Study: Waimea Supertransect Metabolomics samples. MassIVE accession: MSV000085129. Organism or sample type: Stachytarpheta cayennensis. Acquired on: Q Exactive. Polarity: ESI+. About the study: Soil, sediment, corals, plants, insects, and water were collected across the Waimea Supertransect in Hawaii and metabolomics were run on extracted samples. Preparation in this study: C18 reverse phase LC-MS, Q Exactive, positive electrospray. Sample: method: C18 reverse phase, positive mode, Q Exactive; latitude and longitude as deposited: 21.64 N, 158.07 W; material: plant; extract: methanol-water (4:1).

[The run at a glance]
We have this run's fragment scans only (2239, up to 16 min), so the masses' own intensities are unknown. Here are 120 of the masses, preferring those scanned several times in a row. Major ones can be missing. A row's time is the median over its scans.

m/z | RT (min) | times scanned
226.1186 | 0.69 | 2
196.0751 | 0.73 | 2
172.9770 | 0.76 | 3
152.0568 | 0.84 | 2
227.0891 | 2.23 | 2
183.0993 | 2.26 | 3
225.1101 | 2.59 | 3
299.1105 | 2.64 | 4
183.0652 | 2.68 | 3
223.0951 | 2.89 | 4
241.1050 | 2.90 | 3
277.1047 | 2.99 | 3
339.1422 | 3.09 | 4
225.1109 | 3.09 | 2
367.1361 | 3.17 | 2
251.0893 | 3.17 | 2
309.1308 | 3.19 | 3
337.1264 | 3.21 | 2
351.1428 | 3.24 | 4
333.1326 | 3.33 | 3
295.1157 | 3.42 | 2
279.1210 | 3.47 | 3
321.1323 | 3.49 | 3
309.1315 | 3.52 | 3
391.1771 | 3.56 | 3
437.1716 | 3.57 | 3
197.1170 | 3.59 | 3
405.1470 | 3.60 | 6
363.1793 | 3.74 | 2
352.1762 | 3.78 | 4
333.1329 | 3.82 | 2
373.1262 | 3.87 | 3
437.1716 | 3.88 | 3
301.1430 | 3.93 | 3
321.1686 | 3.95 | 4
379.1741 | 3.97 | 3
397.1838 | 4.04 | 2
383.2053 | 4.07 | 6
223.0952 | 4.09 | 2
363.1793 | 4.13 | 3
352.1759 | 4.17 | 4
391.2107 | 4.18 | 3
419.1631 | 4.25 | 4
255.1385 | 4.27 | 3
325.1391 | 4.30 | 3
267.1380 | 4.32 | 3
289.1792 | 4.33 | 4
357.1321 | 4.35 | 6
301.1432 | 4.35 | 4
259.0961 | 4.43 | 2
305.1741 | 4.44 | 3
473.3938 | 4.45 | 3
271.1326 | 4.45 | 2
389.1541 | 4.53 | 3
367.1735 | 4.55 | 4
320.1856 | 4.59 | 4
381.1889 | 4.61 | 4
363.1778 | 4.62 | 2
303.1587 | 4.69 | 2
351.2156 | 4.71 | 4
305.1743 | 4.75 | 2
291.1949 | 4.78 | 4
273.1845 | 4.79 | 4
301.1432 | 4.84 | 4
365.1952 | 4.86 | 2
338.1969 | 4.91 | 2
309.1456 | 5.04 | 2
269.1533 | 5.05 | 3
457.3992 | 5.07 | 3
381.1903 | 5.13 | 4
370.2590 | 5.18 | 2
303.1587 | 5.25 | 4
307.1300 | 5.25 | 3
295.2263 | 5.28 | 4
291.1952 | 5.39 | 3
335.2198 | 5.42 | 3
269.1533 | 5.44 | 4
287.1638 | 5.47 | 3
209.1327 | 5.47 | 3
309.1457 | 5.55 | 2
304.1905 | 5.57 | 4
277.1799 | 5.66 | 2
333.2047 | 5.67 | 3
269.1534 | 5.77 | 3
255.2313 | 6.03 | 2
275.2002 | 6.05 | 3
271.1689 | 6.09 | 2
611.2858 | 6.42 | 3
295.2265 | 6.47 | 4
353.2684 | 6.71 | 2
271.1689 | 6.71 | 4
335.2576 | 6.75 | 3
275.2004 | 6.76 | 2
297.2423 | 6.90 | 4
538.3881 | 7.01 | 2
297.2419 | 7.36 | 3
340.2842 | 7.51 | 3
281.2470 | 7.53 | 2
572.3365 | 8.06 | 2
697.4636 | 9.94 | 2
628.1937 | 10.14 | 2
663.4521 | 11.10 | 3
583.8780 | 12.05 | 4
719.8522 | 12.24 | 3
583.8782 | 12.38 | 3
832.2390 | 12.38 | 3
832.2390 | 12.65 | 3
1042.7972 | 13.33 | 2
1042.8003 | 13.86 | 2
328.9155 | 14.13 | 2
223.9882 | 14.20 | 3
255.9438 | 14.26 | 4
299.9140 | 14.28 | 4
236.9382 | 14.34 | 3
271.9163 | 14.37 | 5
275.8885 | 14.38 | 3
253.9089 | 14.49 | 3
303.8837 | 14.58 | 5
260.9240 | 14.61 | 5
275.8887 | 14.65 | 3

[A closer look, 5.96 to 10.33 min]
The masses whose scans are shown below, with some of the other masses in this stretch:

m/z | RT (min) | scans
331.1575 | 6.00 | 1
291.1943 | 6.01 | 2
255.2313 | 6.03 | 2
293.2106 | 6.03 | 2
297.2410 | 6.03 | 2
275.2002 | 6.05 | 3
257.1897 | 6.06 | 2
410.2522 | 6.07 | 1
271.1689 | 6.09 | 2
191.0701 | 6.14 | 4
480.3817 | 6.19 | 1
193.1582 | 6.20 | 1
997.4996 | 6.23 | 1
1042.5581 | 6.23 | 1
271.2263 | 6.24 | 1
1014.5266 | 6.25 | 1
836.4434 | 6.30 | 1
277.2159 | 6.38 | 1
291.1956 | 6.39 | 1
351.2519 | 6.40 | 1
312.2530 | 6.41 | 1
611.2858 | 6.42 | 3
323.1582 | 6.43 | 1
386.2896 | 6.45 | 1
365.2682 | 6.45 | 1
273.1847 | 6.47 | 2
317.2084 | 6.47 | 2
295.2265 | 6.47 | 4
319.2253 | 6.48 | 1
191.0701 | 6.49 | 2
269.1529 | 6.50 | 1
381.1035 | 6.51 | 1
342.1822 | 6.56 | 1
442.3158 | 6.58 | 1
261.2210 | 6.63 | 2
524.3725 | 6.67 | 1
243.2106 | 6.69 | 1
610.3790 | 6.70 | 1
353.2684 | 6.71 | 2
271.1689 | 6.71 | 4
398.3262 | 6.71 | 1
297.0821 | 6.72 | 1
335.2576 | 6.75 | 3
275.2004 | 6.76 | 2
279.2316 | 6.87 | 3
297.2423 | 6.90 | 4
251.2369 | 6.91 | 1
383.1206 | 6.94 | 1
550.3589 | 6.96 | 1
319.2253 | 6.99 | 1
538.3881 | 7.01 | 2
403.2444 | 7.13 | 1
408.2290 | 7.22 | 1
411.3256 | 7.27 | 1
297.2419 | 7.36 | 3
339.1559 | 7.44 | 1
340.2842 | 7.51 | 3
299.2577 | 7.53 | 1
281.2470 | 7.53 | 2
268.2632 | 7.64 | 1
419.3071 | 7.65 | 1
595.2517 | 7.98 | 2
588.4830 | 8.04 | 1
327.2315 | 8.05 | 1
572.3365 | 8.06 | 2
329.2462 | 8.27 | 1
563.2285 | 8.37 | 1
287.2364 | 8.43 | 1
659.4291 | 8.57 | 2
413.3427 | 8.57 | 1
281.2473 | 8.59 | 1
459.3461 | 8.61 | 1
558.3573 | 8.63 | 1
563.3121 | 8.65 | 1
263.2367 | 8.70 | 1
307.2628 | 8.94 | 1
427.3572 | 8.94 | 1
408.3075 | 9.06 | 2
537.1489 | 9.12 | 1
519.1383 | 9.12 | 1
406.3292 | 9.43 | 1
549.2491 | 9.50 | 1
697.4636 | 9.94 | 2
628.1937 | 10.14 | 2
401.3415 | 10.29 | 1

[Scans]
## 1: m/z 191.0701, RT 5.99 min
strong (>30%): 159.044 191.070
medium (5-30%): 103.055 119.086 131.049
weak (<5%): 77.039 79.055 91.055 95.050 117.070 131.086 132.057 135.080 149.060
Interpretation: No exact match. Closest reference: Sinapyl alcohol, COc1cc(C=CCO)cc(OC)c1O ([M+H-H2O]+ 193.0859), shifted by -2.0157 (-H2). That gives C11H11O3+. The formula is firmer than the structure.
Fragment ions: m/z 191.070 C11H11O3+ precursor; m/z 159.044 C10H7O2+; m/z 149.060 C9H9O2+; m/z 135.080 C9H11O+; m/z 131.049 C9H7O+; m/z 119.086 C9H11+; m/z 117.070 C9H9+; m/z 103.055 C8H7+; m/z 95.050 C6H7O+; m/z 91.055 C7H7+; m/z 79.055 C6H7+; m/z 77.039 C6H5+

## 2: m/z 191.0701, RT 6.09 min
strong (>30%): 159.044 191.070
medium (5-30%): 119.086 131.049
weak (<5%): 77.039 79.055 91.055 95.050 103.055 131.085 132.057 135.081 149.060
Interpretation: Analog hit: Sinapyl alcohol | COc1cc(C=CCO)cc(OC)c1O | [M+H-H2O]+ | delta -2.0157 | -H2. That gives C11H11O3+. Treat the relationship as a lead only.
Fragment ions: m/z 191.070 C11H11O3+ precursor; m/z 159.044 C10H7O2+; m/z 149.060 C9H9O2+; m/z 135.081 C9H11O+; m/z 131.049 C9H7O+; m/z 119.086 C9H11+; m/z 103.055 C8H7+; m/z 95.050 C6H7O+; m/z 91.055 C7H7+; m/z 79.055 C6H7+; m/z 77.039 C6H5+

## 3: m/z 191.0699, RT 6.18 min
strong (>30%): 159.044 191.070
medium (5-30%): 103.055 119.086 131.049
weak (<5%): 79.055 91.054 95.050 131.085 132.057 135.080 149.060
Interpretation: Level 3: related to the [M+H-H2O]+ ion of Sinapyl alcohol, COc1cc(C=CCO)cc(OC)c1O, with -H2 (-2.0157 Da). Ion formula C11H11O3+. Treat the relationship as a lead only.
Fragment ions: m/z 191.070 C11H11O3+ precursor; m/z 159.044 C10H7O2+; m/z 149.060 C9H9O2+; m/z 135.080 C9H11O+; m/z 131.049 C9H7O+; m/z 119.086 C9H11+; m/z 103.055 C8H7+; m/z 95.050 C6H7O+; m/z 91.054 C7H7+; m/z 79.055 C6H7+

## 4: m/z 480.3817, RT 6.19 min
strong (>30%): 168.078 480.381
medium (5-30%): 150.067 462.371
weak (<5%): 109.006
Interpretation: Losses from the precursor: H2O to 462.371. Formula candidates: C25H55NO5P+ 0.25.

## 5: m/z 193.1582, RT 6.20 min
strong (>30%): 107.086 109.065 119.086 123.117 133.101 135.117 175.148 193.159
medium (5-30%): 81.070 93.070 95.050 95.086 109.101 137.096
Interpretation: Ion formula C13H21O+; adduct and structure open. Estimated probability 1.00.
Ranked candidates for C13H20O [M+H]+: beta-ionone, CC(=O)C=CC1=C(C)CCCC1(C)C: 0.11; pseudoionone, CC(=O)C=CC=C(C)CCC=C(C)C: 0.06; something else: 0.83
Fragment ions: m/z 193.159 C13H21O+ precursor; m/z 175.148 C13H19+; m/z 137.096 C9H13O+; m/z 135.117 C10H15+; m/z 133.101 C10H13+; m/z 123.117 C9H15+; m/z 119.086 C9H11+; m/z 109.101 C8H13+; m/z 109.065 C7H9O+; m/z 107.086 C8H11+; m/z 95.086 C7H11+; m/z 95.050 C6H7O+; m/z 93.070 C7H9+; m/z 81.070 C6H9+

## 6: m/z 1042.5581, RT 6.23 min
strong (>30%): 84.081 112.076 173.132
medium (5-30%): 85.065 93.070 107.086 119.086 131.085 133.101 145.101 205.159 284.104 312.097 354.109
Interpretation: By mass alone: 173.132 C13H17+, 145.101 C11H13+, 133.101 C10H13+, 131.085 C10H11+, 119.086 C9H11+, 107.086 C8H11+, 93.070 C7H9+, 85.065 C5H9O+, 84.081 C5H10N+. Commonly read as 84.081 (lysine or pipecolate immonium), though other structures fit.

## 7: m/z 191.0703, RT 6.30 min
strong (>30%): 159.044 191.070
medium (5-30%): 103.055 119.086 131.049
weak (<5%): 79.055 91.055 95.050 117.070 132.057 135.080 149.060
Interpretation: Ion formula C11H11O3+; adduct and structure open. Estimated probability 1.00.
Fragment ions: m/z 191.070 C11H11O3+ precursor; m/z 159.044 C10H7O2+; m/z 135.080 C9H11O+; m/z 131.049 C9H7O+; m/z 119.086 C9H11+; m/z 103.055 C8H7+; m/z 95.050 C6H7O+

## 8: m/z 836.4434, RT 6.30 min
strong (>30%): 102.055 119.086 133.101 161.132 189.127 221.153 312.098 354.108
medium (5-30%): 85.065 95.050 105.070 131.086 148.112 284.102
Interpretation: By mass alone: 161.132 C12H17+, 148.112 C10H14N+, 133.101 C10H13+, 131.086 C10H11+, 119.086 C9H11+, 105.070 C8H9+, 102.055 C4H8NO2+, 95.050 C6H7O+, 85.065 C5H9O+.

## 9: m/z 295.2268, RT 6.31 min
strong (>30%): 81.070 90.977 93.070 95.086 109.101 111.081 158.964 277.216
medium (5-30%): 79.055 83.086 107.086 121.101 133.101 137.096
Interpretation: Ion formula C18H31O3+; adduct and structure open. Estimated probability 1.00.
Fragment ions: m/z 277.216 C18H29O2+; m/z 137.096 C9H13O+; m/z 133.101 C10H13+; m/z 121.101 C9H13+; m/z 111.081 C7H11O+; m/z 109.101 C8H13+; m/z 107.086 C8H11+; m/z 95.086 C7H11+; m/z 93.070 C7H9+; m/z 83.086 C6H11+; m/z 81.070 C6H9+; m/z 79.055 C6H7+

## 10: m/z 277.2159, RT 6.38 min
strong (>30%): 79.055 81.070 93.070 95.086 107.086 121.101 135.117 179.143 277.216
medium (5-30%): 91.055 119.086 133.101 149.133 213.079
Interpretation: Ion formula C18H29O2+; adduct and structure open. Estimated probability 1.00.
Fragment ions: m/z 277.216 C18H29O2+ precursor; m/z 179.143 C12H19O+; m/z 149.133 C11H17+; m/z 135.117 C10H15+; m/z 133.101 C10H13+; m/z 121.101 C9H13+; m/z 119.086 C9H11+; m/z 107.086 C8H11+; m/z 95.086 C7H11+; m/z 93.070 C7H9+; m/z 91.055 C7H7+; m/z 81.070 C6H9+; m/z 79.055 C6H7+

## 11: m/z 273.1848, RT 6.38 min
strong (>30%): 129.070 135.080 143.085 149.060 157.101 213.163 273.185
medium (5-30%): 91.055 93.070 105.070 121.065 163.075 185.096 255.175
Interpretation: Ion formula C18H25O2+; adduct and structure open. Estimated probability 0.99.
Fragment ions: m/z 273.185 C18H25O2+ precursor; m/z 255.175 C18H23O+; m/z 213.163 C16H21+; m/z 185.096 C13H13O+; m/z 163.075 C10H11O2+; m/z 157.101 C12H13+; m/z 149.060 C9H9O2+; m/z 143.085 C11H11+; m/z 135.080 C9H11O+; m/z 129.070 C10H9+; m/z 121.065 C8H9O+; m/z 105.070 C8H9+; m/z 93.070 C7H9+; m/z 91.055 C7H7+

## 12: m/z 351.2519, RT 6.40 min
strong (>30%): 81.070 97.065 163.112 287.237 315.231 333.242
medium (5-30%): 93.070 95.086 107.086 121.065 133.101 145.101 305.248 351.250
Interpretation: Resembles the [M+H-2H2O]+ spectrum of FA 18:2;O3 (m/z 293.2111); the precursor differs by +C3H6O. Ion formula C21H35O4+. The formula is firmer than the structure.
Fragment ions: m/z 351.250 C21H35O4+ precursor; m/z 333.242 C21H33O3+; m/z 315.231 C21H31O2+; m/z 305.248 C20H33O2+; m/z 287.237 C20H31O+; m/z 163.112 C11H15O+; m/z 145.101 C11H13+; m/z 133.101 C10H13+; m/z 121.065 C8H9O+; m/z 107.086 C8H11+; m/z 97.065 C6H9O+; m/z 95.086 C7H11+; m/z 93.070 C7H9+; m/z 81.070 C6H9+

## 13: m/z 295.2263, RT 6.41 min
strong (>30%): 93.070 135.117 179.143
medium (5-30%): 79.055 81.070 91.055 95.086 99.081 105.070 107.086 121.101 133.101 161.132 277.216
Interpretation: Likely formula C18H30O3 ([M+H]+, ion C18H31O3+). Estimated probability 0.93.
Fragment ions: m/z 277.216 C18H29O2+; m/z 179.143 C12H19O+; m/z 161.132 C12H17+; m/z 135.117 C10H15+; m/z 133.101 C10H13+; m/z 121.101 C9H13+; m/z 107.086 C8H11+; m/z 105.070 C8H9+; m/z 99.081 C6H11O+; m/z 95.086 C7H11+; m/z 93.070 C7H9+; m/z 91.055 C7H7+; m/z 81.070 C6H9+; m/z 79.055 C6H7+

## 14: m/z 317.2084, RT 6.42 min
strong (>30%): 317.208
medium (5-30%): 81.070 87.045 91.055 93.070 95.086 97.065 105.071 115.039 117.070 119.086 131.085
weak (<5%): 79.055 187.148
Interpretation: By mass alone: 119.086 C9H11+, 117.070 C9H9+, 115.039 C5H7O3+, 105.071 C8H9+, 97.065 C6H9O+, 95.086 C7H11+, 93.070 C7H9+, 91.055 C7H7+, 87.045 C4H7O2+, 81.070 C6H9+, 79.055 C6H7+. Commonly read as 91.055 (benzyl or tropylium), though other structures fit. Formula candidates: C18H30NaO3+ 0.48; C15H29N2O5+ 0.17. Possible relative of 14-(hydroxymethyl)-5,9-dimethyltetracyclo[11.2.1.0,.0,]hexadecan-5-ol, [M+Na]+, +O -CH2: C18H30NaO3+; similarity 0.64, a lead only.

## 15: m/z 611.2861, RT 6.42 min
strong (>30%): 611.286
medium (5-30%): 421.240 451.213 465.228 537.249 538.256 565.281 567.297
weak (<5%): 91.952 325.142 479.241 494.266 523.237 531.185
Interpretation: Likely formula C35H38N4O6 ([M+H]+, ion C35H39N4O6+). Estimated probability 0.96. Likely class: Tetrapyrroles and derivatives.
Ranked candidates for C35H38N4O6 [M+H]+: CCC1=C(C)C2=NC1=CC1=NC(=C(CC(=O)OC)C3=NC(=CC4=NC(=C2)C(CC)=C4C)C(C)C3CCC(=O)O)C(C(=O)O)=C1C (in silico): 0.06; CCC1c2cc3[nH]c4c(c3C)C(=O)C(C(=O)O)c4c3nc(cc4[nH]c(cc(n2)C1C)c(C(C)=O)c4C)C(C)C3CCC(=O)OC: 0.06; something else: 0.88
Fragment ions: m/z 611.286 C35H39N4O6+ precursor; m/z 567.297 C34H39N4O4+; m/z 565.281 C34H37N4O4+; m/z 538.256 C32H34N4O4+•; m/z 537.249 C32H33N4O4+; m/z 523.237 C31H31N4O4+; m/z 479.241 C29H35O6+

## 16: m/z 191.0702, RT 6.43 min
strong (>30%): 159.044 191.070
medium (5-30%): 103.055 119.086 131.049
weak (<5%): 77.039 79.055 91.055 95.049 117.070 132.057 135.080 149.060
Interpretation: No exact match. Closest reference: Sinapyl alcohol, COc1cc(C=CCO)cc(OC)c1O ([M+H-H2O]+ 193.0859), shifted by -2.0157 (-H2). That gives C11H11O3+. The link is tentative.
Fragment ions: m/z 191.070 C11H11O3+ precursor; m/z 159.044 C10H7O2+; m/z 149.060 C9H9O2+; m/z 135.080 C9H11O+; m/z 131.049 C9H7O+; m/z 119.086 C9H11+; m/z 117.070 C9H9+; m/z 103.055 C8H7+; m/z 95.049 C6H7O+; m/z 91.055 C7H7+; m/z 79.055 C6H7+; m/z 77.039 C6H5+

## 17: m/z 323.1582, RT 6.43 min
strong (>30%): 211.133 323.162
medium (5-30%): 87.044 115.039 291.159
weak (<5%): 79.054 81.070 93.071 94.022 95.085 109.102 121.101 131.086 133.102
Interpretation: By mass alone: 133.102 C10H13+, 131.086 C10H11+, 121.101 C9H13+, 115.039 C5H7O3+, 109.102 C8H13+, 95.085 C7H11+, 93.071 C7H9+, 87.044 C4H7O2+, 81.070 C6H9+. Formula candidates: C16H23N2O5+ 0.26.

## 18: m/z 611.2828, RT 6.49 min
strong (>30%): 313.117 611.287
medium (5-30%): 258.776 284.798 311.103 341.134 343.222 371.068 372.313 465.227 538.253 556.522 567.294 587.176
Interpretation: Likely formula C35H38N4O6 ([M+H]+, ion C35H39N4O6+). Estimated probability 0.84. Likely class: Tetrapyrroles and derivatives. This scan alone may not settle the call.
Fragment ions: m/z 611.287 C35H39N4O6+ precursor; m/z 567.294 C34H39N4O4+; m/z 371.068 C21H11N2O5+; m/z 341.134 C27H17+; m/z 313.117 C12H17N4O6+; m/z 311.103 C17H15N2O4+

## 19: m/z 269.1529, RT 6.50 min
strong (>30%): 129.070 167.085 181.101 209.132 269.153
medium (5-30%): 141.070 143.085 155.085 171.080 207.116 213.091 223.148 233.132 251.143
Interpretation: Ion formula C18H21O2+; adduct and structure open. Estimated probability 1.00.
Fragment ions: m/z 269.153 C18H21O2+ precursor; m/z 251.143 C18H19O+; m/z 233.132 C18H17+; m/z 223.148 C17H19+; m/z 213.091 C14H13O2+; m/z 209.132 C16H17+; m/z 207.116 C16H15+; m/z 181.101 C14H13+; m/z 171.080 C12H11O+; m/z 167.085 C13H11+; m/z 155.085 C12H11+; m/z 143.085 C11H11+; m/z 141.070 C11H9+; m/z 129.070 C10H9+

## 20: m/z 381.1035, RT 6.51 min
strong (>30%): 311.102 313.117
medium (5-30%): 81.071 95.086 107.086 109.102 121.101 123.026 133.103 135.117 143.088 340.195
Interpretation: By mass alone: 135.117 C10H15+, 121.101 C9H13+, 109.102 C8H13+, 107.086 C8H11+, 95.086 C7H11+, 81.071 C6H9+.

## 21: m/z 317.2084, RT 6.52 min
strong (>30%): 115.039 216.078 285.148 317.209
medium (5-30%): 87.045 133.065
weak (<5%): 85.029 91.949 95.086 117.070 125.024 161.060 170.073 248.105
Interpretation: Ion formula C18H30NaO3+; adduct and structure open. This ion alone may not settle the call.

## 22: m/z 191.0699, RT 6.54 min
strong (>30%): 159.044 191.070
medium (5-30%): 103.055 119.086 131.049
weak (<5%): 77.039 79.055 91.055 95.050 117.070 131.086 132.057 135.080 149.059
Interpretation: Level 3: related to the [M+H-H2O]+ ion of Sinapyl alcohol, COc1cc(C=CCO)cc(OC)c1O, with -H2 (-2.0157 Da). That gives C11H11O3+. The scaffold is a hypothesis.
Fragment ions: m/z 191.070 C11H11O3+ precursor; m/z 159.044 C10H7O2+; m/z 149.059 C9H9O2+; m/z 135.080 C9H11O+; m/z 131.049 C9H7O+; m/z 119.086 C9H11+; m/z 117.070 C9H9+; m/z 103.055 C8H7+; m/z 95.050 C6H7O+; m/z 91.055 C7H7+; m/z 79.055 C6H7+; m/z 77.039 C6H5+

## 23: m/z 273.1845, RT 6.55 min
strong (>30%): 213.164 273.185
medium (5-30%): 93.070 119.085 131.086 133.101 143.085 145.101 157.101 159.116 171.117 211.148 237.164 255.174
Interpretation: Ion formula C18H25O2+; adduct and structure open. Estimated probability 1.00.
Fragment ions: m/z 273.185 C18H25O2+ precursor; m/z 255.174 C18H23O+; m/z 237.164 C18H21+; m/z 213.164 C16H21+; m/z 211.148 C16H19+; m/z 171.117 C13H15+; m/z 159.116 C12H15+; m/z 157.101 C12H13+; m/z 145.101 C11H13+; m/z 143.085 C11H11+; m/z 133.101 C10H13+; m/z 131.086 C10H11+; m/z 119.085 C9H11+; m/z 93.070 C7H9+

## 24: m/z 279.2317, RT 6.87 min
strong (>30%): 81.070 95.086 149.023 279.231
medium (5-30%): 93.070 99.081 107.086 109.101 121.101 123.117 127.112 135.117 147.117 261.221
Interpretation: Ion formula C18H31O2+; adduct and structure open. Estimated probability 1.00. Likely class: Fatty Acyls.
Fragment ions: m/z 279.231 C18H31O2+ precursor; m/z 261.221 C18H29O+; m/z 147.117 C11H15+; m/z 135.117 C10H15+; m/z 127.112 C8H15O+; m/z 123.117 C9H15+; m/z 121.101 C9H13+; m/z 109.101 C8H13+; m/z 107.086 C8H11+; m/z 99.081 C6H11O+; m/z 95.086 C7H11+; m/z 93.070 C7H9+; m/z 81.070 C6H9+

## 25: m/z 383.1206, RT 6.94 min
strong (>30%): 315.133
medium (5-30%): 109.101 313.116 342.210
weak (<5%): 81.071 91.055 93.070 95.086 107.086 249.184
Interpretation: By mass alone: 109.101 C8H13+. Formula candidates: C18H20N2NaO6+ 0.09.

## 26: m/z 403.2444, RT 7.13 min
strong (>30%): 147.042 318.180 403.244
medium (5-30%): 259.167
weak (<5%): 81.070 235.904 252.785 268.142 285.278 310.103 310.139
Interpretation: Likely formula C22H36O5 ([M+Na]+, ion C22H36NaO5+). This scan alone may not settle the call. Estimated probability 0.77.
Ranked candidates for C22H36O5 [M+Na]+: COC1OC2(OC)CC(O)C(C)C2C2C(C(C)=CCC=C(C)C)CC(O)C12: 0.06; CCCCCC(C=CC1C(OC)CC(=O)C1CC=CCCCC(=O)O)OC: 0.04; something else: 0.90
Fragment ions: m/z 403.244 C22H36NaO5+ precursor; m/z 318.180 C17H27NaO4+•; m/z 259.167 C15H24NaO2+; m/z 147.042 C7H8NaO2+

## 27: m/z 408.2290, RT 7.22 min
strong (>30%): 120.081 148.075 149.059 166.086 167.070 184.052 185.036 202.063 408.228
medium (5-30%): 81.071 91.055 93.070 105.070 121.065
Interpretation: Ion formula probably C23H35ClNO3+. Estimated probability 0.54.
Ranked candidates for C23H36ClNO4 [M+H-H2O]+: CCCCCCCC(O)CC=CCCC(=O)NCC(=CCl)C1=CCCC(O)C1=O (in silico): 0.10; CCCCCCCC(O)CC=CCCC(=O)NCC(=CCl)C1=CC(O)CCC1=O (in silico): 0.04; something else: 0.86
Fragment ions: m/z 408.228 C23H35ClNO3+ precursor; m/z 202.063 C9H13ClNO2+; m/z 185.036 C9H10ClO2+; m/z 184.052 C9H11ClNO+; m/z 167.070 C9H11O3+; m/z 166.086 C9H12NO2+; m/z 149.059 C9H9O2+; m/z 148.075 C9H10NO+; m/z 121.065 C8H9O+; m/z 120.081 C8H10N+; m/z 105.070 C8H9+; m/z 93.070 C7H9+; m/z 91.055 C7H7+; m/z 81.071 C6H9+

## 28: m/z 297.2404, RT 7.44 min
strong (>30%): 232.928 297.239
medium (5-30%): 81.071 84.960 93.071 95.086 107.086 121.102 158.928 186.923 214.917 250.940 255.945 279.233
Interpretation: Reads as inorganic or metal-containing ion. This scan alone may not settle the call. Estimated probability 0.78.

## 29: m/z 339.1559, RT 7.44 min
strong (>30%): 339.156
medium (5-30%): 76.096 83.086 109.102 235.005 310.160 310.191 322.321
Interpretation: Ion formula C19H24NaO4+; adduct and structure open. This ion alone may not settle the call.

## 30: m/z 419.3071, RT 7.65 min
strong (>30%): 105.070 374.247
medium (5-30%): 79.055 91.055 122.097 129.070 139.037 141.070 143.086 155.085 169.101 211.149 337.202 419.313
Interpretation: By mass alone: 169.101 C13H13+, 155.085 C12H11+, 143.086 C11H11+, 141.070 C11H9+, 129.070 C10H9+, 122.097 C8H12N+, 105.070 C8H9+, 91.055 C7H7+, 79.055 C6H7+. Formula candidates: C28H39N2O+ 0.11.

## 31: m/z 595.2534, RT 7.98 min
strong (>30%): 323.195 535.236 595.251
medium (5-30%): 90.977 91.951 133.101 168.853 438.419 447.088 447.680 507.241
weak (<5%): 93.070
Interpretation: Losses from the precursor: C2H4O2 to 535.236. By mass alone: 133.101 C10H13+, 93.070 C7H9+.

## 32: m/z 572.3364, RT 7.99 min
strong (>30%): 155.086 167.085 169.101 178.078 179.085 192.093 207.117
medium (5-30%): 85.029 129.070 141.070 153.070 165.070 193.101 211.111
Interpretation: Formula candidates: C36H46NO5+ 0.50. If C36H46NO5+: peaks explained: 211.111 C15H15O+, 207.117 C16H15+, 193.101 C15H13+, 179.085 C14H11+, 169.101 C13H13+, 167.085 C13H11+, 165.070 C13H9+, 155.086 C12H11+, 153.070 C12H9+, 141.070 C11H9+, 129.070 C10H9+, 85.029 C4H5O2+.

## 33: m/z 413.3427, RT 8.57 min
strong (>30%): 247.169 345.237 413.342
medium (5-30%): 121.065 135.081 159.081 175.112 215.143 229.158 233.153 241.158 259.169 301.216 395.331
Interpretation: Ion formula C28H45O2+; adduct and structure open. Estimated probability 0.99.
Ranked candidates for C28H44O2 [M+H]+: 3beta-hydroxyergosta-8,24(28)-dien-7-one, C=C(CCC(C)C1CCC2C3=C(CCC21C)C1(C)CCC(O)CC1CC3=O)C(C)C: 0.10; something else: 0.90
Fragment ions: m/z 413.342 C28H45O2+ precursor; m/z 395.331 C28H43O+; m/z 301.216 C20H29O2+; m/z 259.169 C17H23O2+; m/z 247.169 C16H23O2+; m/z 241.158 C17H21O+; m/z 233.153 C15H21O2+; m/z 229.158 C16H21O+; m/z 215.143 C15H19O+; m/z 175.112 C12H15O+; m/z 159.081 C11H11O+; m/z 135.081 C9H11O+; m/z 121.065 C8H9O+

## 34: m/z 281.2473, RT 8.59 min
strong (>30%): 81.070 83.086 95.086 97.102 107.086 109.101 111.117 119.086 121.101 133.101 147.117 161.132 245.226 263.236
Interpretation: Ion formula C18H33O2+; adduct and structure open. This scan alone may not settle the call. Estimated probability 0.94.
Fragment ions: m/z 263.236 C18H31O+; m/z 245.226 C18H29+; m/z 147.117 C11H15+; m/z 133.101 C10H13+; m/z 121.101 C9H13+; m/z 119.086 C9H11+; m/z 111.117 C8H15+; m/z 109.101 C8H13+; m/z 107.086 C8H11+; m/z 97.102 C7H13+; m/z 95.086 C7H11+; m/z 83.086 C6H11+; m/z 81.070 C6H9+

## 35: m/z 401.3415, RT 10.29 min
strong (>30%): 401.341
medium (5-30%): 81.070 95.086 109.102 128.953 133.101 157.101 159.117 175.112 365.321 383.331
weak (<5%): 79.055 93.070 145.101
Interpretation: [M+H]+ of C27H44O2; probably 7-Oxocholesterol, CC(C)CCCC(C)C1CCC2C3C(=O)C=C4CC(O)CCC4(C)C3CCC12C or a near isomer. Estimated probability 0.73. Likely class: Steroids and steroid derivatives.
Ranked candidates for C27H44O2 [M+H]+: 7-Oxocholesterol, CC(C)CCCC(C)C1CCC2C3C(=O)C=C4CC(O)CCC4(C)C3CCC12C: 0.43; CC(C)CCCC(C)C1CCC2C3C(=O)C4OC45CCCCC5(C)C3CCC12C: 0.06; 7-Dehydrocholesterol 5,6-oxide, CC(C)CCCC(C)C1CCC2C3=CC4OC45CC(O)CCC5(C)C3CCC21C: 0.04; something else: 0.47
Fragment ions: m/z 401.341 C27H45O2+ precursor; m/z 383.331 C27H43O+; m/z 365.321 C27H41+; m/z 175.112 C12H15O+; m/z 159.117 C12H15+; m/z 157.101 C12H13+; m/z 145.101 C11H13+; m/z 133.101 C10H13+; m/z 109.102 C8H13+; m/z 95.086 C7H11+; m/z 93.070 C7H9+; m/z 81.070 C6H9+; m/z 79.055 C6H7+

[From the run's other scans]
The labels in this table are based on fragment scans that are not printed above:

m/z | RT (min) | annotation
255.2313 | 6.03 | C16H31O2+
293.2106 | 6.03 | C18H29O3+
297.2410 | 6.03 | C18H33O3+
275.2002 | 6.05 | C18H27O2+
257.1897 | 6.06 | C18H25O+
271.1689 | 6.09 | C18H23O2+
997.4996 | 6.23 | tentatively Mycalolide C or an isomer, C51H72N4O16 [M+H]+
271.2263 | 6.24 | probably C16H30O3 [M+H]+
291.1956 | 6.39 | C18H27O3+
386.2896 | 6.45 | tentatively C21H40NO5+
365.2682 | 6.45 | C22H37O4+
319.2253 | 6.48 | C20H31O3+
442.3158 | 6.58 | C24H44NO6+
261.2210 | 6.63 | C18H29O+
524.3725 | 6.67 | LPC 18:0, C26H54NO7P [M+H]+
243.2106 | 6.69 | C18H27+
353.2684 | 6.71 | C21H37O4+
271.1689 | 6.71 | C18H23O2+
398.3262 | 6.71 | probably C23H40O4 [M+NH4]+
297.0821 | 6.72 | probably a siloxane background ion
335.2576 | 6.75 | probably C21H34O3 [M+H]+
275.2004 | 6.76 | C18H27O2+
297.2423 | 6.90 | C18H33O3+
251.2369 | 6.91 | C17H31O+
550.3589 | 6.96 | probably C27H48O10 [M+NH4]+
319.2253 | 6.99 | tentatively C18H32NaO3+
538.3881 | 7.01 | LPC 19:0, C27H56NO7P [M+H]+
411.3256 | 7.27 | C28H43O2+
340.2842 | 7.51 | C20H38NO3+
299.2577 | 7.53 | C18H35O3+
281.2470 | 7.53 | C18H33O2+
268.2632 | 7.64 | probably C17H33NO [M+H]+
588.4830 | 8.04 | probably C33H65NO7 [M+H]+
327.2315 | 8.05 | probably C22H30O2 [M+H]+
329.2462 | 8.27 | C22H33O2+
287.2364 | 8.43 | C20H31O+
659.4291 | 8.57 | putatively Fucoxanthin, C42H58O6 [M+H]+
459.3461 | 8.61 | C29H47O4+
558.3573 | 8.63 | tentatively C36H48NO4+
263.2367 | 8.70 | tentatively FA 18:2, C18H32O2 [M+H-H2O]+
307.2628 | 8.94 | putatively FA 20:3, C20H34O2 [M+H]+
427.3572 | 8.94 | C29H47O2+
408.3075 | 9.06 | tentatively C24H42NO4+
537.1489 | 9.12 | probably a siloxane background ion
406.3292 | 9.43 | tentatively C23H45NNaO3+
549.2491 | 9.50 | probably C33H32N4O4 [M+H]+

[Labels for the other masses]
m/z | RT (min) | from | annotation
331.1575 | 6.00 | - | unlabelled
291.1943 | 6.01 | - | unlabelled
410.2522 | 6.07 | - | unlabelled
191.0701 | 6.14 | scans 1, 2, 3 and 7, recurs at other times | C11H11O3+ (perhaps background, or a peak's tail)
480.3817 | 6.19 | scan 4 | unlabelled
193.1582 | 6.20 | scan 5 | C13H21O+
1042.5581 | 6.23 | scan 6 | unlabelled
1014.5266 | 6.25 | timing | probably [M+NH4]+ of the molecule that gives 997.4996 (tentatively Mycalolide C or an isomer)
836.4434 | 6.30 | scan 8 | unlabelled
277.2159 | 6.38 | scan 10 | C18H29O2+
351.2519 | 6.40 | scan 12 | C21H35O4+
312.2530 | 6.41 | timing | probably [M+NH4]+ of the molecule that gives 295.2265 (C18H30O3)
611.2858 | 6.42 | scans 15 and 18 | probably C35H38N4O6 [M+H]+
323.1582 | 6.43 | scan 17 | unlabelled
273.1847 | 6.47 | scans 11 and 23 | C18H25O2+
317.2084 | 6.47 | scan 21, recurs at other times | probably C18H30NaO3+ (perhaps background, or a peak's tail)
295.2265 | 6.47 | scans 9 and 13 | probably C18H30O3 [M+H]+
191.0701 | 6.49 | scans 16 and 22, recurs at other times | C11H11O3+ (perhaps background, or a peak's tail)
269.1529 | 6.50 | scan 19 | C18H21O2+
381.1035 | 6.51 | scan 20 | unlabelled
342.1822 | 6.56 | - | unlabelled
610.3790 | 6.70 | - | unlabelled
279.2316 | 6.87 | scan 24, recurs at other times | C18H31O2+ (perhaps background, or a peak's tail)
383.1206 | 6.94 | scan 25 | unlabelled
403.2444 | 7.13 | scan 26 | probably C22H36O5 [M+Na]+
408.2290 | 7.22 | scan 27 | tentatively C23H35ClNO3+
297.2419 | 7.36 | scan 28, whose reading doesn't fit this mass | unlabelled
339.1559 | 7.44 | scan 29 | probably C19H24NaO4+
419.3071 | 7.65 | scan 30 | unlabelled
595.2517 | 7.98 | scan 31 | unlabelled
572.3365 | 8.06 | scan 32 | unlabelled
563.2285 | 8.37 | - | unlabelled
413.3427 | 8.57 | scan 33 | C28H45O2+
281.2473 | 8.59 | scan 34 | probably C18H33O2+
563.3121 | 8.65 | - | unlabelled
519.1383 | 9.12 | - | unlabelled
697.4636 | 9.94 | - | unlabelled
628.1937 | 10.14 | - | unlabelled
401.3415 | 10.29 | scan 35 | likely 7-Oxocholesterol or an isomer, C27H44O2 [M+H]+

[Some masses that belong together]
- At 6.23 min, 2 masses probably come from one molecule, tentatively Mycalolide C or an isomer (C51H72N4O16): 997.4996 [M+H]+ and 1014.5266 [M+NH4]+.
- At 6.47 min, 2 masses probably come from one molecule, C18H30O3: 295.2265 [M+H]+ and 312.2530 [M+NH4]+.